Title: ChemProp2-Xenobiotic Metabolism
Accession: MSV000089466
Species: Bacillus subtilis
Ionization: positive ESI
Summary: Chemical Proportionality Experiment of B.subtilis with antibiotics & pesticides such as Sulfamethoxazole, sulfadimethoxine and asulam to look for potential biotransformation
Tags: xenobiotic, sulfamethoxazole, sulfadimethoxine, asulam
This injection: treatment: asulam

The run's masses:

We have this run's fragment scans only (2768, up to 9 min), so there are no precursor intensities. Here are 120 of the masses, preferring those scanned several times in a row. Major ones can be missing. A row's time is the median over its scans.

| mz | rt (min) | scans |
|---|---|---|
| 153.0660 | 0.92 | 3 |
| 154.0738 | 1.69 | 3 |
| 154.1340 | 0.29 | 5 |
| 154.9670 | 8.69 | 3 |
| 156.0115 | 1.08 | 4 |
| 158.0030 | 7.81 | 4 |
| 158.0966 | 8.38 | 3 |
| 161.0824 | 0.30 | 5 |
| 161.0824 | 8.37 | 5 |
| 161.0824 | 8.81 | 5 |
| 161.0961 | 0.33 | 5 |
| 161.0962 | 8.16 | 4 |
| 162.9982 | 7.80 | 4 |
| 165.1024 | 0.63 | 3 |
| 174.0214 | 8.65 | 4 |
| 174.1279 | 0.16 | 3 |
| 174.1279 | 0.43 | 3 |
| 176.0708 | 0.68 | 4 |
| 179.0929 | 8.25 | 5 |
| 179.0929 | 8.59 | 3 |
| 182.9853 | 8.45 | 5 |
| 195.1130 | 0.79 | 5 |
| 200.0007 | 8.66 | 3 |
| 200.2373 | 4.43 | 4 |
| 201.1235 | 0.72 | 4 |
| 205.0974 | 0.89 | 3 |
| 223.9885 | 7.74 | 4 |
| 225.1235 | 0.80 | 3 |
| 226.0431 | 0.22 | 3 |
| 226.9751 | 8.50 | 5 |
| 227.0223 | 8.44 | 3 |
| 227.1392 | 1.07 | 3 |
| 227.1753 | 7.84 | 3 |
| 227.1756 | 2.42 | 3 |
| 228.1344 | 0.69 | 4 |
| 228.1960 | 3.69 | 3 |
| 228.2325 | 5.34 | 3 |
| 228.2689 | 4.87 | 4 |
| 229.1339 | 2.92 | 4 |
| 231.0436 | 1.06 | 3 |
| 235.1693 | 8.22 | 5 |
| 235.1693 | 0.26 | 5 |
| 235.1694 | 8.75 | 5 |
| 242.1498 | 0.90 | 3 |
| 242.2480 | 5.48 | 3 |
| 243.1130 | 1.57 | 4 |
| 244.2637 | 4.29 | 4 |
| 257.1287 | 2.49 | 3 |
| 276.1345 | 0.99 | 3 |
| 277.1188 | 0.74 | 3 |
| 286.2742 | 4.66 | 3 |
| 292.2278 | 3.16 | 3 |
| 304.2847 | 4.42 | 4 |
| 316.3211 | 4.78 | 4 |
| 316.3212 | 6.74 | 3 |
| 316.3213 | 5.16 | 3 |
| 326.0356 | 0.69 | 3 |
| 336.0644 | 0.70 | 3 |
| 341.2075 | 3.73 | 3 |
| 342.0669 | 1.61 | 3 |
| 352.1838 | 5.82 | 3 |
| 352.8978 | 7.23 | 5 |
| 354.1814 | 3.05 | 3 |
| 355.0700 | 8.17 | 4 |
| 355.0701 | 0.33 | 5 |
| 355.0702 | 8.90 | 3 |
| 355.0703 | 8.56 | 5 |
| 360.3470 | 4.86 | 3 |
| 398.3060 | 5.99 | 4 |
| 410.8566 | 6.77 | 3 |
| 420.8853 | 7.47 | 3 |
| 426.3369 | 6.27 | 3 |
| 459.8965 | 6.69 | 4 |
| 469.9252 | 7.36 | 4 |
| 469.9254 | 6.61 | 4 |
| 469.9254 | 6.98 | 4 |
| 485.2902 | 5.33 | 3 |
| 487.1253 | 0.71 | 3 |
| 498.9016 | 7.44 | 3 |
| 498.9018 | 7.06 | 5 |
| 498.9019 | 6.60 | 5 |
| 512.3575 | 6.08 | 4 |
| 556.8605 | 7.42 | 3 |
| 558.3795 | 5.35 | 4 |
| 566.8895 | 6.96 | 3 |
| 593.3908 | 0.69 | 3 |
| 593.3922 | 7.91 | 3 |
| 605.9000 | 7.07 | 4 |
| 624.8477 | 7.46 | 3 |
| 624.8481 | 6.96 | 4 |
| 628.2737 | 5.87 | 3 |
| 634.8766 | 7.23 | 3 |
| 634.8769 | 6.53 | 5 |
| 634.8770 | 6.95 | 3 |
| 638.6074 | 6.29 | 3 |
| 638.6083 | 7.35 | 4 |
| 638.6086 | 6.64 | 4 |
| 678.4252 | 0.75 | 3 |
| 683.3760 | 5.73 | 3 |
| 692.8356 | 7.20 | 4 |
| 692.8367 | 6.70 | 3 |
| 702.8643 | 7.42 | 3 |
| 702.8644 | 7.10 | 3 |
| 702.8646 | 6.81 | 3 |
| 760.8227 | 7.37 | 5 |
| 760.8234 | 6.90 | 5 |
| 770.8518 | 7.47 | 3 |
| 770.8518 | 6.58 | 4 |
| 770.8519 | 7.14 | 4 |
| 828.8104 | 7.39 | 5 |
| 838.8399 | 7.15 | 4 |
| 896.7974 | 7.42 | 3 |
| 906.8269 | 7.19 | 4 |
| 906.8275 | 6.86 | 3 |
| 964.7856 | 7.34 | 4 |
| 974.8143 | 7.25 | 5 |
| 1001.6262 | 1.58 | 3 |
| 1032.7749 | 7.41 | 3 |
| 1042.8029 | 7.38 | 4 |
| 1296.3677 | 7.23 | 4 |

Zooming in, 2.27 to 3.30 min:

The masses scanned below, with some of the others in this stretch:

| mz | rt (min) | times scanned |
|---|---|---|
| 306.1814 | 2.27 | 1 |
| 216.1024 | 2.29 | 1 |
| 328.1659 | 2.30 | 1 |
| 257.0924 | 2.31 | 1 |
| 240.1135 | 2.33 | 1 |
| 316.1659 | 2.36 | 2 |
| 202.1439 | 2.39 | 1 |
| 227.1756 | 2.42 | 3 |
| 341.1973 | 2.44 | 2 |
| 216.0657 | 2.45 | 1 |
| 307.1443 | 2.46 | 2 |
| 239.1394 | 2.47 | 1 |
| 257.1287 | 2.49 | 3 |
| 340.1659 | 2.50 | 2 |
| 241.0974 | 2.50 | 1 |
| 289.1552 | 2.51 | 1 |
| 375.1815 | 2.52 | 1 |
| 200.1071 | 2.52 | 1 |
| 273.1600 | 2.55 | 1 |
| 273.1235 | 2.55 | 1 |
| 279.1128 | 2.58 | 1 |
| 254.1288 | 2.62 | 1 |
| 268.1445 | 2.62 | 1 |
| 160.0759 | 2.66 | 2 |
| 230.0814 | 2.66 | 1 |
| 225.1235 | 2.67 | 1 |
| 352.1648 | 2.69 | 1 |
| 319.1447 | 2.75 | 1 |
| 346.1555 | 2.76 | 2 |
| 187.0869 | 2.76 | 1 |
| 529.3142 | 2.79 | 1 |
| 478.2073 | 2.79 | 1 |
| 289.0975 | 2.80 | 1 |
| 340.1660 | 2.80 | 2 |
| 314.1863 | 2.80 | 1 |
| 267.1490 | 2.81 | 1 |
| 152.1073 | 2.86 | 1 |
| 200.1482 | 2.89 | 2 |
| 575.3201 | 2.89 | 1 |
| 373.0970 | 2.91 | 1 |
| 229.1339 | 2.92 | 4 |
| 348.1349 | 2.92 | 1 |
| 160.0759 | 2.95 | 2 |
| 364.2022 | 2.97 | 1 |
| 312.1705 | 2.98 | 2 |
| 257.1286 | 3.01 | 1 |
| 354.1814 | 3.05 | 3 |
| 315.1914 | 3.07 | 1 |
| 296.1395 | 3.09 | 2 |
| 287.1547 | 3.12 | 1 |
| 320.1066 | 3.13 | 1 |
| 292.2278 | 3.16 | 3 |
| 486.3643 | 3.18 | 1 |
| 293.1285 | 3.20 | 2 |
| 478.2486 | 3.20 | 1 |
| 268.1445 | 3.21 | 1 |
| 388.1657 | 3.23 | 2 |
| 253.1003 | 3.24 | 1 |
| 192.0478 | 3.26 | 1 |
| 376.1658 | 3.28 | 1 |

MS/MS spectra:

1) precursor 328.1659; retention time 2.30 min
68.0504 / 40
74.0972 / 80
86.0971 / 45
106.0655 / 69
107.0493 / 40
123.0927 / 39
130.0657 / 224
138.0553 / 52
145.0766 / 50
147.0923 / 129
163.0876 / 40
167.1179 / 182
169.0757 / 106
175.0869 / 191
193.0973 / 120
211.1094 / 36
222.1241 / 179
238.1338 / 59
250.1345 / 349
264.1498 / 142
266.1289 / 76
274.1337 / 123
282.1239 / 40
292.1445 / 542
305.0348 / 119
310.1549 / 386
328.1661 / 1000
C18H22N3O3+; most likely C18H21N3O3 as [M+H]+. No structure assigned. Confidence 0.80.
Fragment ions:
68.0504 C4H6N+
74.0972 C4H12N+
86.0971 C5H12N+
106.0655 C7H8N+
107.0493 C7H7O+
123.0927 C7H11N2+
130.0657 C9H8N+ loss of C9H14N2O3
138.0553 C7H8NO2+ loss of C11H14N2O
145.0766 C9H9N2+ loss of C9H13NO3
147.0923 C9H11N2+ loss of C9H11NO3
163.0876 C9H11N2O+ loss of C9H11NO2
167.1179 C9H15N2O+ loss of C9H7NO2
169.0757 C11H9N2+ loss of C7H13NO3
175.0869 C10H11N2O+ loss of C8H11NO2
193.0973 C10H13N2O2+ loss of C8H9NO
222.1241 C11H16N3O2+ loss of C7H6O
238.1338 C15H16N3+ loss of C3H6O3
250.1345 C16H16N3+ loss of C2H6O3
264.1498 C17H18N3+ loss of CH2O2 + H2O
266.1289 C16H16N3O+ loss of C2H6O2
274.1337 C18H16N3+ loss of 3 H2O
282.1239 C16H16N3O2+ loss of C2H6O
292.1445 C18H18N3O+ loss of 2 H2O
310.1549 C18H20N3O2+ loss of H2O
328.1661 C18H22N3O3+ (precursor)

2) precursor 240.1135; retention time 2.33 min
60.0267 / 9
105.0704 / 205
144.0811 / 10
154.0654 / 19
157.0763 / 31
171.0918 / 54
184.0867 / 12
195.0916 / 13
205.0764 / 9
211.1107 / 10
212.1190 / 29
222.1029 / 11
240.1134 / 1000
Best ion formula, uncertain: C14H14N3O+. Confidence 0.89.
Fragment ions:
105.0704 C8H9+ loss of C6H5N3O
144.0811 C10H10N+ loss of C4H4N2O
154.0654 C11H8N+ loss of C3H6N2O
157.0763 C10H9N2+ loss of C4H5NO
171.0918 C11H11N2+ loss of C3H3NO
184.0867 C11H10N3+ loss of C3H4O
195.0916 C13H11N2+ loss of CH3NO
205.0764 C14H9N2+ loss of H2O + NH3
212.1190 C13H14N3+ loss of CO
222.1029 C14H12N3+ loss of H2O
240.1134 C14H14N3O+ (precursor)

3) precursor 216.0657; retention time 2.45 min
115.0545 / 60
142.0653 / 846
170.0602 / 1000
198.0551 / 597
C12H10NO3+; most likely C12H9NO3 as [M+H]+. No structure assigned. Confidence 0.96.
Fragment ions:
115.0545 C9H7+ loss of C3H3NO3
142.0653 C10H8N+ loss of C2H2O3
170.0602 C11H8NO+ loss of CH2O2
198.0551 C12H8NO2+ loss of H2O

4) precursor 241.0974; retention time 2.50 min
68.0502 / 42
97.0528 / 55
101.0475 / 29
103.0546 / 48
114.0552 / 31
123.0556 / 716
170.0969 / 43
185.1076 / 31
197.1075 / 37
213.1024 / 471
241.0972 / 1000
Composition C14H13N2O2+; not identified further. Confidence 0.98.
Fragment ions:
68.0502 C4H6N+ loss of C10H7NO2
103.0546 C8H7+ loss of C6H6N2O2
114.0552 C5H8NO2+ loss of C9H5N
123.0556 C6H7N2O+ loss of C8H6O
170.0969 C12H12N+ loss of C2HNO2
185.1076 C12H13N2+ loss of C2O2
197.1075 C13H13N2+ loss of CO2
213.1024 C13H13N2O+ loss of CO
241.0972 C14H13N2O2+ (precursor)

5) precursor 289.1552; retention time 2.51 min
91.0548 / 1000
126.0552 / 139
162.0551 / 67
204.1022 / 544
Composition C16H21N2O3+; not identified further. Confidence 1.00.
Fragment ions:
91.0548 C7H7+ loss of C9H14N2O3
126.0552 C6H8NO2+ loss of C10H13NO
162.0551 C9H8NO2+ loss of C7H13NO
204.1022 C12H14NO2+ loss of C4H7NO

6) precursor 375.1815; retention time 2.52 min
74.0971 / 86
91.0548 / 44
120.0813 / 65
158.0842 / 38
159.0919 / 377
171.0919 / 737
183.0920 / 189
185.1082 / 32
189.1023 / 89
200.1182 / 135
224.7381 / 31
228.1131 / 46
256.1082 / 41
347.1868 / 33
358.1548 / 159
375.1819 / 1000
C22H23N4O2+; most likely C22H22N4O2 as [M+H]+. No structure assigned. Confidence 0.91.
Fragment ions:
74.0971 C4H12N+
91.0548 C7H7+
120.0813 C8H10N+
159.0919 C10H11N2+
171.0919 C11H11N2+
183.0920 C12H11N2+ loss of C10H12N2O2
185.1082 C12H13N2+ loss of C10H10N2O2
189.1023 C11H13N2O+ loss of C11H10N2O
200.1182 C12H14N3+ loss of C10H9NO2
228.1131 C13H14N3O+ loss of C9H9NO
256.1082 C14H14N3O2+ loss of C8H9N
347.1868 C21H23N4O+ loss of CO
358.1548 C22H20N3O2+ loss of NH3
375.1819 C22H23N4O2+ (precursor)

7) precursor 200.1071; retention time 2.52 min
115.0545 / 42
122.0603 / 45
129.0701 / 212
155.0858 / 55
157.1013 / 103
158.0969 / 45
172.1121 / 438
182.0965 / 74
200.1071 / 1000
Composition C13H14NO+; not identified further. Confidence 1.00.
Fragment ions:
115.0545 C9H7+ loss of C4H7NO
122.0603 C7H8NO+ loss of C6H6
129.0701 C10H9+ loss of C3H5NO
155.0858 C12H11+ loss of CH3NO
157.1013 C12H13+ loss of HNCO
158.0969 C11H12N+ loss of C2H2O
172.1121 C12H14N+ loss of CO
182.0965 C13H12N+ loss of H2O
200.1071 C13H14NO+ (precursor)
Structure candidates for C13H13NO [M+H]+, most likely first:
1-(1-isocyanatocyclopropyl)-2,3-dihydro-1H-indene, O=C=NC1(C2CCc3ccccc32)CC1, p=0.07
2-(1-isocyanatocyclopropyl)-2,3-dihydro-1H-indene, O=C=NC1(C2Cc3ccccc3C2)CC1, p=0.05
none of these, p=0.88

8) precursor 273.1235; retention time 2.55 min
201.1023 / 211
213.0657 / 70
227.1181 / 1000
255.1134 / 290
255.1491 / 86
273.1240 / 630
C15H17N2O3+; most likely C15H16N2O3 as [M+H]+. No structure assigned. Confidence 0.89.
Fragment ions:
201.1023 C12H13N2O+ loss of C3H4O2
213.0657 C12H9N2O2+ loss of C3H8O
227.1181 C14H15N2O+ loss of CH2O2
255.1134 C15H15N2O2+ loss of H2O
273.1240 C15H17N2O3+ (precursor)

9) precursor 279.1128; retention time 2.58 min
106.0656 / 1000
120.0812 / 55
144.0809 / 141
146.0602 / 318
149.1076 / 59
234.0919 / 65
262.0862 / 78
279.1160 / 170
C17H15N2O2+; most likely C17H14N2O2 as [M+H]+. No structure assigned. Confidence 0.82.
Fragment ions:
106.0656 C7H8N+ loss of C10H7NO2
120.0812 C8H10N+ loss of C9H5NO2
144.0809 C10H10N+ loss of C7H5NO2
146.0602 C9H8NO+ loss of C8H7NO
234.0919 C16H12NO+ loss of CH3NO
262.0862 C17H12NO2+ loss of NH3
279.1160 C17H15N2O2+ (precursor)

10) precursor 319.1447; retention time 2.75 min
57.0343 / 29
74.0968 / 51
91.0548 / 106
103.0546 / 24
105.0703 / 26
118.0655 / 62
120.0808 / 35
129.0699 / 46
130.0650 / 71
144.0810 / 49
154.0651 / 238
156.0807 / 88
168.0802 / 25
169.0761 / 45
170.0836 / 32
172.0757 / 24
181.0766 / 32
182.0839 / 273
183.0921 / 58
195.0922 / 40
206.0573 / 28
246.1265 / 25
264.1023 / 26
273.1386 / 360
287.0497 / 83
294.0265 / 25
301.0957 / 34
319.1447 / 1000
Composition C20H19N2O2+; not identified further. Confidence 1.00.
Fragment ions:
57.0343 C3H5O+
91.0548 C7H7+
103.0546 C8H7+
105.0703 C8H9+
118.0655 C8H8N+
120.0808 C8H10N+ loss of C12H9NO2
129.0699 C10H9+ loss of C10H10N2O2
130.0650 C9H8N+ loss of C11H11NO2
144.0810 C10H10N+ loss of C10H9NO2
154.0651 C11H8N+ loss of C9H11NO2
156.0807 C11H10N+ loss of C9H9NO2
168.0802 C12H10N+ loss of C8H9NO2
169.0761 C11H9N2+ loss of C9H10O2
172.0757 C11H10NO+ loss of C9H9NO
181.0766 C12H9N2+ loss of C8H10O2
182.0839 C12H10N2+•
183.0921 C12H11N2+ loss of C8H8O2
195.0922 C13H11N2+ loss of C7H8O2
264.1023 C17H14NO2+ loss of C3H5N
273.1386 C19H17N2+ loss of CH2O2
319.1447 C20H19N2O2+ (precursor)

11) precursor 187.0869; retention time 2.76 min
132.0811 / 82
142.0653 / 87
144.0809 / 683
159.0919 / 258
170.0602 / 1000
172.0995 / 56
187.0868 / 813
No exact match. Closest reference: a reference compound, c1coc(CNCCc2c[nH]c3ccccc23)c1 ([M+H]+ 241.1335), shifted by -54.0470 (-C4H6). Formula C11H10N2O, [M+H]+. The link is tentative.
Fragment ions:
132.0811 C9H10N+ loss of C2HNO
142.0653 C10H8N+ loss of CH3NO
144.0809 C10H10N+ loss of HNCO
159.0919 C10H11N2+ loss of CO
170.0602 C11H8NO+ loss of NH3
187.0868 C11H11N2O+ (precursor)

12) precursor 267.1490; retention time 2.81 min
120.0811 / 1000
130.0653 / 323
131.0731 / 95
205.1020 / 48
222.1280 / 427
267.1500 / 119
Composition C17H19N2O+; not identified further. Confidence 0.99.
Fragment ions:
120.0811 C8H10N+ loss of C9H9NO
130.0653 C9H8N+ loss of C8H11NO
205.1020 C16H13+ loss of CH6N2O
222.1280 C16H16N+ loss of CH3NO
267.1500 C17H19N2O+ (precursor)

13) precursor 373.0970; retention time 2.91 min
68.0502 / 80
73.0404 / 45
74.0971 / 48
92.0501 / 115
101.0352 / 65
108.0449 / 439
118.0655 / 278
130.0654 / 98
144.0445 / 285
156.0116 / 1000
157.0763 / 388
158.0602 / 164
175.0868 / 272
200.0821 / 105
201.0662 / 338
C17H17N4O4S+; most likely C17H16N4O4S as [M+H]+. No structure assigned. Confidence 0.98.
Fragment ions:
68.0502 C4H6N+
73.0404 C2H5N2O+
92.0501 C6H6N+
101.0352 C3H5N2O2+
108.0449 C6H6NO+
118.0655 C8H8N+
130.0654 C9H8N+
144.0445 C9H6NO+
156.0116 C6H6NO2S+
157.0763 C10H9N2+
158.0602 C10H8NO+
175.0868 C10H11N2O+ loss of C7H6N2O3S
200.0821 C11H10N3O+ loss of C6H7NO3S

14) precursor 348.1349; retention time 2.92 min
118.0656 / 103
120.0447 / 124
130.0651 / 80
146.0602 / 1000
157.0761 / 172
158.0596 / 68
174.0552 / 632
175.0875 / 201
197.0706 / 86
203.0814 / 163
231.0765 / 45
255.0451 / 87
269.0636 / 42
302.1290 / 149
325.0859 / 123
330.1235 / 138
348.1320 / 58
Composition C20H18N3O3+; not identified further. Confidence 1.00.
Fragment ions:
118.0656 C8H8N+
120.0447 C7H6NO+
130.0651 C9H8N+
146.0602 C9H8NO+
157.0761 C10H9N2+ loss of C10H9NO3
158.0596 C10H8NO+ loss of C10H10N2O2
174.0552 C10H8NO2+ loss of C10H10N2O
175.0875 C10H11N2O+ loss of C10H7NO2
197.0706 C12H9N2O+ loss of C8H9NO2
203.0814 C11H11N2O2+ loss of C9H7NO
231.0765 C12H11N2O3+ loss of C8H7N
302.1290 C19H16N3O+ loss of CH2O2
330.1235 C20H16N3O2+ loss of H2O
348.1320 C20H18N3O3+ (precursor)

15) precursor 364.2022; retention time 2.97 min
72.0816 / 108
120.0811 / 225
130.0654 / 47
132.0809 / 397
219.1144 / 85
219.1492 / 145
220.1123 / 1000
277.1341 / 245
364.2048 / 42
C22H26N3O2+; most likely C22H25N3O2 as [M+H]+. No structure assigned. Confidence 0.86.
Fragment ions:
72.0816 C4H10N+
120.0811 C8H10N+
130.0654 C9H8N+
132.0809 C9H10N+
219.1492 C13H19N2O+ loss of C9H7NO
220.1123 C16H14N+ loss of C6H12N2O2
277.1341 C18H17N2O+ loss of C4H9NO
364.2048 C22H26N3O2+ (precursor)

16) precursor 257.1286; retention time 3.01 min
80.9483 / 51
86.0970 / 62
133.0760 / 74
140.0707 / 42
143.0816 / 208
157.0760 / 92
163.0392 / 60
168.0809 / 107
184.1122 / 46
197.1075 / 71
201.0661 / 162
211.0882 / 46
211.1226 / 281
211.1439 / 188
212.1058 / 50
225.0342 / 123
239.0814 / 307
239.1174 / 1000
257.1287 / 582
Composition C15H17N2O2+; not identified further.

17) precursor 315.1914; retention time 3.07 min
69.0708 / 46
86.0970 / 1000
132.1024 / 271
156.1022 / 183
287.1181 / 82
C15H27N2O5+; most likely C15H26N2O5 as [M+H]+. No structure assigned. Confidence 0.97.
Fragment ions:
69.0708 C5H9+
86.0970 C5H12N+
132.1024 C6H14NO2+ loss of C9H13NO3
156.1022 C8H14NO2+ loss of C7H13NO3

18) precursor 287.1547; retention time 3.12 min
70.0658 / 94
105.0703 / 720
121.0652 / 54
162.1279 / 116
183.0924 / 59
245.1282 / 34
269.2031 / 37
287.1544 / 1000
Formula C20H18N2 ([M+H]+), rings plus double bonds: 13. No structure assigned.
Fragment ions:
70.0658 C4H8N+
105.0703 C8H9+ loss of C12H10N2
183.0924 C12H11N2+ loss of C8H8
287.1544 C20H19N2+ (precursor)

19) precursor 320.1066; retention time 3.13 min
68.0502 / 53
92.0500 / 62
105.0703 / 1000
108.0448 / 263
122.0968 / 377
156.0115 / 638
C15H18N3O3S+; most likely C15H17N3O3S as [M+H]+. No structure assigned. Confidence 1.00. Likely class: Benzene and substituted derivatives.
Fragment ions:
68.0502 C4H6N+
92.0500 C6H6N+
105.0703 C8H9+
108.0448 C6H6NO+
122.0968 C8H12N+ loss of C7H6N2O3S
156.0115 C6H6NO2S+ loss of C9H12N2O
Structure candidates for C15H17N3O3S [M+H]+, most likely first:
Nc1ccc(S(=O)(=O)NC(=O)NCCc2ccccc2)cc1 (in silico), p=0.23
none of these, p=0.77

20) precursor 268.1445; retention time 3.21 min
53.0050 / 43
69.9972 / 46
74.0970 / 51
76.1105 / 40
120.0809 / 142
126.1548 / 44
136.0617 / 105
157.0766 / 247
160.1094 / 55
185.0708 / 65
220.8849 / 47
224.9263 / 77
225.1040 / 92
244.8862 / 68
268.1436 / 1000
Best ion formula, uncertain: C16H18N3O+.

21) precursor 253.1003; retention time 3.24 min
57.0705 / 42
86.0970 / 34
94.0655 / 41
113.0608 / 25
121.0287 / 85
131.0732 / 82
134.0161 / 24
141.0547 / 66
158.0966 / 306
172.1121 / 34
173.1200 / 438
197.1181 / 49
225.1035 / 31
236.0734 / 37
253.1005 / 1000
C12H17N2O2S+; most likely C12H16N2O2S as [M+H]+. No structure assigned. Confidence 0.91.
Fragment ions:
57.0705 C4H9+ loss of C8H8N2O2S
86.0970 C5H12N+ loss of C7H5NO2S
94.0655 C6H8N+ loss of C6H9NO2S
113.0608 C6H9O2+ loss of C6H8N2S
121.0287 C7H5O2+ loss of C5H12N2S
131.0732 C9H9N+•
158.0966 C11H12N+ loss of CH5NO2S
172.1121 C12H14N+ loss of H3NO2S
173.1200 C12H15N+•
253.1005 C12H17N2O2S+ (precursor)

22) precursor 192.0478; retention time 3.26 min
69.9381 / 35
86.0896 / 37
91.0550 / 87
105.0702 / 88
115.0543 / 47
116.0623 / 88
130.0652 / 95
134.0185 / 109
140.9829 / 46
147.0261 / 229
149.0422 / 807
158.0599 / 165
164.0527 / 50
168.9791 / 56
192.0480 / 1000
C10H10NOS+; most likely C10H9NOS as [M+H]+. No structure assigned. Confidence 0.94.
Fragment ions:
91.0550 C7H7+ loss of C3H3NOS
105.0702 C8H9+ loss of C2HNOS
115.0543 C9H7+ loss of CH3NOS
116.0623 C9H8+•
130.0652 C9H8N+ loss of CH2OS
134.0185 C8H6S+•
147.0261 C9H7S+ loss of CH3NO
149.0422 C9H9S+ loss of HNCO
158.0599 C10H8NO+ loss of H2S
164.0527 C9H10NS+ loss of CO
192.0480 C10H10NOS+ (precursor)

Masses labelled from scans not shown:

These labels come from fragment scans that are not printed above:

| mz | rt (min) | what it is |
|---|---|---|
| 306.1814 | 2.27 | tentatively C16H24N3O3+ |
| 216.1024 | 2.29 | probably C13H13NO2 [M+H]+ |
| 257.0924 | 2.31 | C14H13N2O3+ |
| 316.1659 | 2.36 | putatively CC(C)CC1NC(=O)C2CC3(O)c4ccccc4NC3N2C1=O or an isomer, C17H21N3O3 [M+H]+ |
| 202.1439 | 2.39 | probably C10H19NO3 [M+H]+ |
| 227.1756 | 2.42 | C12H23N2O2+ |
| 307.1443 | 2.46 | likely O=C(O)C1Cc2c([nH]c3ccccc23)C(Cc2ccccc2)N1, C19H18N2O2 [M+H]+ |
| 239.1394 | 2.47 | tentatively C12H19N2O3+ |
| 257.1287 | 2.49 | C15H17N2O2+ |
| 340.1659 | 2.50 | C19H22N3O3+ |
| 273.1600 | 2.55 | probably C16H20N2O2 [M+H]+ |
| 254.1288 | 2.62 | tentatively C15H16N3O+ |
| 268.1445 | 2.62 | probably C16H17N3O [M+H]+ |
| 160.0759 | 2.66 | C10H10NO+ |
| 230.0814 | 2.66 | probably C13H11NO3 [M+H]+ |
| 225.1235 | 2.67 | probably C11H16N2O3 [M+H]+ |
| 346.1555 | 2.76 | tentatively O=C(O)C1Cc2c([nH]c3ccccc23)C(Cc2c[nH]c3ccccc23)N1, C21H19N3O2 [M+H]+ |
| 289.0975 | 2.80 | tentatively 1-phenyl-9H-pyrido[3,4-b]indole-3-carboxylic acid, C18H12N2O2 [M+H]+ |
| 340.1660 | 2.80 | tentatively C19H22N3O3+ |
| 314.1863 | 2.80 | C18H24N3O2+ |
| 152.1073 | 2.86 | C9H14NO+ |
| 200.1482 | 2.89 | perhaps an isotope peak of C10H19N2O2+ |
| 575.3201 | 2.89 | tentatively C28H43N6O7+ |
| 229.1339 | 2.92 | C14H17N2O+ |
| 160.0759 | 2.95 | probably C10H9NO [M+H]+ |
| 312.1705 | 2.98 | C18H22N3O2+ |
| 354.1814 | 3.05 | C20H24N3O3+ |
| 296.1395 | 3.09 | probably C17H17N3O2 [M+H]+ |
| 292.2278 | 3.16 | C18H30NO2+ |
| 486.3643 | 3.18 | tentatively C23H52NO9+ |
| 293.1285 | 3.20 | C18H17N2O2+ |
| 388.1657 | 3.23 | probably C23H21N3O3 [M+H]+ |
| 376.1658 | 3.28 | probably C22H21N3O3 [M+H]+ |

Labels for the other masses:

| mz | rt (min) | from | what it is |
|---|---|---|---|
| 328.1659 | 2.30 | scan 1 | probably C18H21N3O3 [M+H]+ |
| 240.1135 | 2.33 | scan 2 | tentatively C14H14N3O+ |
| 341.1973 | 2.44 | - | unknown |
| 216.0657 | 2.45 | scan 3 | probably C12H9NO3 [M+H]+ |
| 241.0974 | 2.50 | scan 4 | C14H13N2O2+ |
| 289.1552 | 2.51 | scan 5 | C16H21N2O3+ |
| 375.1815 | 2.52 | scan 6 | probably C22H22N4O2 [M+H]+ |
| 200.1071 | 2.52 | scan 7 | C13H14NO+ |
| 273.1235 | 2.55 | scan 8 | probably C15H16N2O3 [M+H]+ |
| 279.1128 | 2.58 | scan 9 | probably C17H14N2O2 [M+H]+ |
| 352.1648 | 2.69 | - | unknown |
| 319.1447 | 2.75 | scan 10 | C20H19N2O2+ |
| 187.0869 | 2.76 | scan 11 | probably C11H10N2O [M+H]+ |
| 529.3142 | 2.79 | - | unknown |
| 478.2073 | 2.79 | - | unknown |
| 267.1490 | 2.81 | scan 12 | C17H19N2O+ |
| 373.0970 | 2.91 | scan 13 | probably C17H16N4O4S [M+H]+ |
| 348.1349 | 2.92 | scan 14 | C20H18N3O3+ |
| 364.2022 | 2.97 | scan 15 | probably C22H25N3O2 [M+H]+ |
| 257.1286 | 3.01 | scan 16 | probably C15H17N2O2+ |
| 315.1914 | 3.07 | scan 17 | probably C15H26N2O5 [M+H]+ |
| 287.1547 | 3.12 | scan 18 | probably C20H18N2 [M+H]+ |
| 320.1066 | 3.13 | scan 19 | probably C15H17N3O3S [M+H]+ |
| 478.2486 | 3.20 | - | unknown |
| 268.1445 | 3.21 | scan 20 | tentatively C16H18N3O+ |
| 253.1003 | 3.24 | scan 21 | probably C12H16N2O2S [M+H]+ |
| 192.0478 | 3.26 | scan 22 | probably C10H9NOS [M+H]+ |